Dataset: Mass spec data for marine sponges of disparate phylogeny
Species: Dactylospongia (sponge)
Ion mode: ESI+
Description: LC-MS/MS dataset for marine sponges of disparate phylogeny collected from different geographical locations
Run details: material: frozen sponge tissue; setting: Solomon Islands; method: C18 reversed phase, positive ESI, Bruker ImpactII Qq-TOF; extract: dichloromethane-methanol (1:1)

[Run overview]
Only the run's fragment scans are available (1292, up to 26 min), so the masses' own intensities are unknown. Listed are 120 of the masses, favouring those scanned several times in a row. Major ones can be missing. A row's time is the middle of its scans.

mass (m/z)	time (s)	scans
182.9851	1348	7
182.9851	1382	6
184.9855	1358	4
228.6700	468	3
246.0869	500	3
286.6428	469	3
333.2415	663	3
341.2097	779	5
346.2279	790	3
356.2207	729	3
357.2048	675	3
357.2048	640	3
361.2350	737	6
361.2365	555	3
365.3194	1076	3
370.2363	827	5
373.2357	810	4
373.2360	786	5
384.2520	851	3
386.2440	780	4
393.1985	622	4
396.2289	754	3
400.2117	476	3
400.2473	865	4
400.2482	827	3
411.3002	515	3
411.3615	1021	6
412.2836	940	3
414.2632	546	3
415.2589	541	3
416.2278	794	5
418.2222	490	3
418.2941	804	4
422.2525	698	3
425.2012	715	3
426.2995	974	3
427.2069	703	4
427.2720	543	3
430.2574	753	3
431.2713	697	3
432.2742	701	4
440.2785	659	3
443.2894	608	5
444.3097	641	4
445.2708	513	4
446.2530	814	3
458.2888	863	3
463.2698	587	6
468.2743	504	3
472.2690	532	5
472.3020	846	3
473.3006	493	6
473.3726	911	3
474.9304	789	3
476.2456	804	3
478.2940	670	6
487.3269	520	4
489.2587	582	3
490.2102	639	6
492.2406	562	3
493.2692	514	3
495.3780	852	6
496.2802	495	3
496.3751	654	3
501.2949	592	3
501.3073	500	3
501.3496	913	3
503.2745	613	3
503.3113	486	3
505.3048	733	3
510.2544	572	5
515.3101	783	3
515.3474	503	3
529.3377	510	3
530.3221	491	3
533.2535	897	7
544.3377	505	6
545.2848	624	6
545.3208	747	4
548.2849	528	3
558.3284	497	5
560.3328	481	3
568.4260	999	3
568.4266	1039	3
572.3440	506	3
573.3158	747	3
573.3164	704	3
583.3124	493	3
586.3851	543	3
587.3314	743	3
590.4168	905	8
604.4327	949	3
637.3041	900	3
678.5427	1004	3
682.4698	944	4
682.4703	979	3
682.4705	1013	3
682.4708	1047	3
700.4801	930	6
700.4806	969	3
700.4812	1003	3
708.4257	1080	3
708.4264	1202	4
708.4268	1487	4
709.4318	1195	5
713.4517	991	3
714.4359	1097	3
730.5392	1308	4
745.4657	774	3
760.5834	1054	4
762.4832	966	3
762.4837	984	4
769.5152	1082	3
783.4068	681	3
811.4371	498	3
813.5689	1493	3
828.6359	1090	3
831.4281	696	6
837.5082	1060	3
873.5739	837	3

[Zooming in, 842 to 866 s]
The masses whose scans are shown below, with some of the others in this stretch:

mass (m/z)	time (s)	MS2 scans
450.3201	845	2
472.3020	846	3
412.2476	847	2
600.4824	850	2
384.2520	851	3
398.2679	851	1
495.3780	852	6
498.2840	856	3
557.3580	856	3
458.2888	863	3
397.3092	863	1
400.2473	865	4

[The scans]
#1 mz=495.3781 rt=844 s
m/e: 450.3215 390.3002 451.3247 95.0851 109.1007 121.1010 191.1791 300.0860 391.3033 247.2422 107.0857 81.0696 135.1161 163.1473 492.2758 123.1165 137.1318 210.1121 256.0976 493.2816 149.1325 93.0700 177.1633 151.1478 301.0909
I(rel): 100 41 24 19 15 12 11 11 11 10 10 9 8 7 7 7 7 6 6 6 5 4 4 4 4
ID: Best ion formula, uncertain: C28H51N2O5+.
Annotated peaks: 450.3215: C26H44NO5+ (C2H7N lost) | 390.3002: C24H40NO3+ | 247.2422: C18H31+ | 210.1121: C11H16NO3+ | 177.1633: C13H21+ | 163.1473: C12H19+ | 151.1478: C11H19+ | 149.1325: C11H17+ | 137.1318: C10H17+ | 123.1165: C9H15+ | 109.1007: C8H13+ | 107.0857: C8H11+ | 95.0851: C7H11+ | 93.0700: C7H9+ | 81.0696: C6H9+

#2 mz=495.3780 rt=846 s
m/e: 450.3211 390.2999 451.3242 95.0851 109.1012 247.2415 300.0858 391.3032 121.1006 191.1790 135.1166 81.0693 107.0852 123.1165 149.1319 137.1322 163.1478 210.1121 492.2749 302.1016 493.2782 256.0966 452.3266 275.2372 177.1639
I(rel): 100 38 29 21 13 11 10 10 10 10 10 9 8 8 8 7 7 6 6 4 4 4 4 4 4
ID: Best ion formula, uncertain: C28H51N2O5+.
Annotated peaks: 450.3211: C26H44NO5+ (C2H7N lost) | 390.2999: C24H40NO3+ | 275.2372: C19H31O+ | 247.2415: C18H31+ | 210.1121: C11H16NO3+ | 177.1639: C13H21+ | 163.1478: C12H19+ | 149.1319: C11H17+ | 137.1322: C10H17+ | 123.1165: C9H15+ | 109.1012: C8H13+ | 107.0852: C8H11+ | 95.0851: C7H11+ | 81.0693: C6H9+

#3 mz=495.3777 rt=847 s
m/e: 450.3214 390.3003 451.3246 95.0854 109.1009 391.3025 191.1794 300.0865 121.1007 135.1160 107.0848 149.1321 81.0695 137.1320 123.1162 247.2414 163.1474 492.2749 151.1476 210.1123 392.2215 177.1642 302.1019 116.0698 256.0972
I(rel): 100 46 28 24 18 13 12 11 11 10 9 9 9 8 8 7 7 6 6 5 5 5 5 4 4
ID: Best ion formula, uncertain: C28H51N2O5+.
Annotated peaks: 450.3214: C26H44NO5+ (C2H7N lost) | 390.3003: C24H40NO3+ | 247.2414: C18H31+ | 210.1123: C11H16NO3+ | 177.1642: C13H21+ | 163.1474: C12H19+ | 151.1476: C11H19+ | 149.1321: C11H17+ | 137.1320: C10H17+ | 123.1162: C9H15+ | 116.0698: C5H10NO2+ | 109.1009: C8H13+ | 107.0848: C8H11+ | 95.0854: C7H11+ | 81.0695: C6H9+

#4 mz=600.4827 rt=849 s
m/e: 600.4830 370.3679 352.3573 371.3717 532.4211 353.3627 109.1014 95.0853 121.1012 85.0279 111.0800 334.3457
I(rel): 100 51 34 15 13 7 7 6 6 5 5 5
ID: Mass differences fit C5H8 to 532.4211. Fragments with one fitting formula: 109.1014 C8H13+, 95.0853 C7H11+, 85.0279 C4H5O2+.

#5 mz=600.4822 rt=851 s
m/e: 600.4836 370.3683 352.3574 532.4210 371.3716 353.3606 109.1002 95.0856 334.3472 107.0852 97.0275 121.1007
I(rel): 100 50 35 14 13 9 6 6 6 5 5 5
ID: Mass differences fit C5H8 to 532.4210. Tentative formulas, best first: C34H66NO7+ 0.76. If C34H66NO7+: assigned ions: 532.4210 C29H58NO7+, 370.3683 C23H48NO2+, 352.3574 C23H46NO+, 334.3472 C23H44N+, 109.1002 C8H13+, 107.0852 C8H11+, 97.0275 C5H5O2+, 95.0856 C7H11+.

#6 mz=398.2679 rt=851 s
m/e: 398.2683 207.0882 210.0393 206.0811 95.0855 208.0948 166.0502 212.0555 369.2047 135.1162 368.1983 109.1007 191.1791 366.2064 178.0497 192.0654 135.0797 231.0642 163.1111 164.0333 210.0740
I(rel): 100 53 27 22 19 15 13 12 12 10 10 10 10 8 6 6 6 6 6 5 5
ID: Best ion formula, uncertain: C25H36NO3+.
Ranked candidates for C25H35NO3 [M+H]+: C=C1CCCC2C1(C)CCC(C)C2(C)CC1=C2OC(C)(C)N=C2C=C(OC)C1=O 0.46 | none of these 0.54
Annotated peaks: 398.2683: C25H36NO3+ precursor | 206.0811: C11H12NO3+ | 192.0654: C10H10NO3+ | 178.0497: C9H8NO3+ | 166.0502: C8H8NO3+ | 164.0333: C8H6NO3+ | 163.1111: C11H15O+ | 135.0797: C9H11O+ | 109.1007: C8H13+ | 95.0855: C7H11+

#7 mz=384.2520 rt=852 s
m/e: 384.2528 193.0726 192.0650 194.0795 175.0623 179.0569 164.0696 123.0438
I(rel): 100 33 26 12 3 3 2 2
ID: Ion C24H34NO3+, likely [M+H]+ of C24H33NO3; structure open.
Annotated peaks: 384.2528: C24H34NO3+ precursor | 194.0795: C10H12NO3+ | 192.0650: C10H10NO3+ | 164.0696: C9H10NO2+ | 123.0438: C7H7O2+

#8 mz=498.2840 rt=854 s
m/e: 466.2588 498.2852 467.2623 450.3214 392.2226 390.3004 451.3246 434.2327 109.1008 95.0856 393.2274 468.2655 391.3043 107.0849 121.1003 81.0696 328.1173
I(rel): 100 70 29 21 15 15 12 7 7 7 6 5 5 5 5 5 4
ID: Mass differences fit CH4O to 466.2588. Fragments with one fitting formula: 109.1008 C8H13+, 95.0856 C7H11+. Tentative formulas, best first: C29H40NO6+ 0.30.

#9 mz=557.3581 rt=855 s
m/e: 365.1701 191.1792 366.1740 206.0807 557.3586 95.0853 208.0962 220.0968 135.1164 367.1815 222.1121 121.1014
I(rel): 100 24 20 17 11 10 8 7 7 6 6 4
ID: Fragments with one fitting formula: 95.0853 C7H11+.

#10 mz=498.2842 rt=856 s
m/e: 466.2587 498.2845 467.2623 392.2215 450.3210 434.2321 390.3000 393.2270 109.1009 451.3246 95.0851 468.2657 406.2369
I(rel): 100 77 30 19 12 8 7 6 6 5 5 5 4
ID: Mass differences fit CH4O to 466.2587. Fragments with one fitting formula: 109.1009 C8H13+, 95.0851 C7H11+. Tentative formulas, best first: C29H40NO6+ 0.34; C22H45NO9P+ 0.17.

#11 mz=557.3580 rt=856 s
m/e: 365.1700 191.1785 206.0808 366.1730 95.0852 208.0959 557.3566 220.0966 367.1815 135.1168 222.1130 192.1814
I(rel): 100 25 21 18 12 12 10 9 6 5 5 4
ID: Fragments with one fitting formula: 95.0852 C7H11+.

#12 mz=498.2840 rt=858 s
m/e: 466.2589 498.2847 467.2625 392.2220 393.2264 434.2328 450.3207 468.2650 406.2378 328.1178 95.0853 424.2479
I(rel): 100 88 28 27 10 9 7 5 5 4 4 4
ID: Mass differences fit CH4O to 466.2589. Tentative formulas, best first: C29H40NO6+ 0.37; C22H45NO9P+ 0.22.

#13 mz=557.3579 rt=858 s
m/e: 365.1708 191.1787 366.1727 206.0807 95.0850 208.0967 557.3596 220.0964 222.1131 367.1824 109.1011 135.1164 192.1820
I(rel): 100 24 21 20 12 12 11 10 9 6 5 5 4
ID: Fragments with one fitting formula: 109.1011 C8H13+.

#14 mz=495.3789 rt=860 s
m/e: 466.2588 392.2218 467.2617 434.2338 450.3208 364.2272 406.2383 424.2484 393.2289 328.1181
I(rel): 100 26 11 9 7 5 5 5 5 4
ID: Best ion formula, uncertain: C28H51N2O5+. Another ion of the same compound would help confirm this. Some main peaks are unassigned, so the spectrum may be mixed.

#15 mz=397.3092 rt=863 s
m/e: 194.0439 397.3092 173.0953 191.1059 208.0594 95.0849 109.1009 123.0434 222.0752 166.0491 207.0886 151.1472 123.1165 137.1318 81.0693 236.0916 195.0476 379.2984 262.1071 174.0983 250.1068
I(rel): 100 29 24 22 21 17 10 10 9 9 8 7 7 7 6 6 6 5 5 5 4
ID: The ion is C27H41O2+. This scan alone may not settle the call. Some main peaks are unassigned, so the spectrum may be mixed.

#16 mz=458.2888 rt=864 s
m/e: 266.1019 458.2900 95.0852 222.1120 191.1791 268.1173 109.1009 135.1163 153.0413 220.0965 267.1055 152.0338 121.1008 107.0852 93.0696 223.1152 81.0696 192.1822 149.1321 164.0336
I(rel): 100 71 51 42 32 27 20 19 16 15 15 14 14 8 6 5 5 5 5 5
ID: Ion C27H40NO5+, likely [M+H]+ of C27H39NO5; structure open.
Ranked candidates for C27H39NO5 [M+H]+: CC1=CCCC2C1(C)CCC(C)C2(C)CC1=C(O)C(=O)C=C(NC(CC(C)C)C(=O)O)C1=O (in silico) 0.12 | none of these 0.88
Annotated peaks: 458.2900: C27H40NO5+ precursor | 268.1173: C13H18NO5+ | 266.1019: C13H16NO5+ | 222.1120: C12H16NO3+ | 220.0965: C12H14NO3+ | 164.0336: C8H6NO3+ | 152.0338: C7H6NO3+ | 149.1321: C11H17+ | 109.1009: C8H13+ | 107.0852: C8H11+ | 95.0852: C7H11+ | 93.0696: C7H9+ | 81.0696: C6H9+

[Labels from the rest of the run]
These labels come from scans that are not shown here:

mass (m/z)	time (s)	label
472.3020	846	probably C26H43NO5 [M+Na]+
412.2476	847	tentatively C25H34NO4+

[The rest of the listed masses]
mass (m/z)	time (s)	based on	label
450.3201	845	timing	probably [M+H]+ of the molecule that gives 472.3020 (C26H43NO5)
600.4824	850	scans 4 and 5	unassigned
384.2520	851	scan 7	probably C24H33NO3 [M+H]+
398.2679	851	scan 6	tentatively C25H36NO3+
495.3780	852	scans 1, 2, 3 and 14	tentatively C28H51N2O5+
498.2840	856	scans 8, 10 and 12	unassigned
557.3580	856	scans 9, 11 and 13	unassigned
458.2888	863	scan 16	probably C27H39NO5 [M+H]+
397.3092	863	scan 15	probably C27H41O2+ (the spectrum may be mixed)
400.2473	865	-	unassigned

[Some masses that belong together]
- At 846 s, 2 masses probably come from one molecule, C26H43NO5: 472.3020 [M+Na]+ and 450.3201 [M+H]+.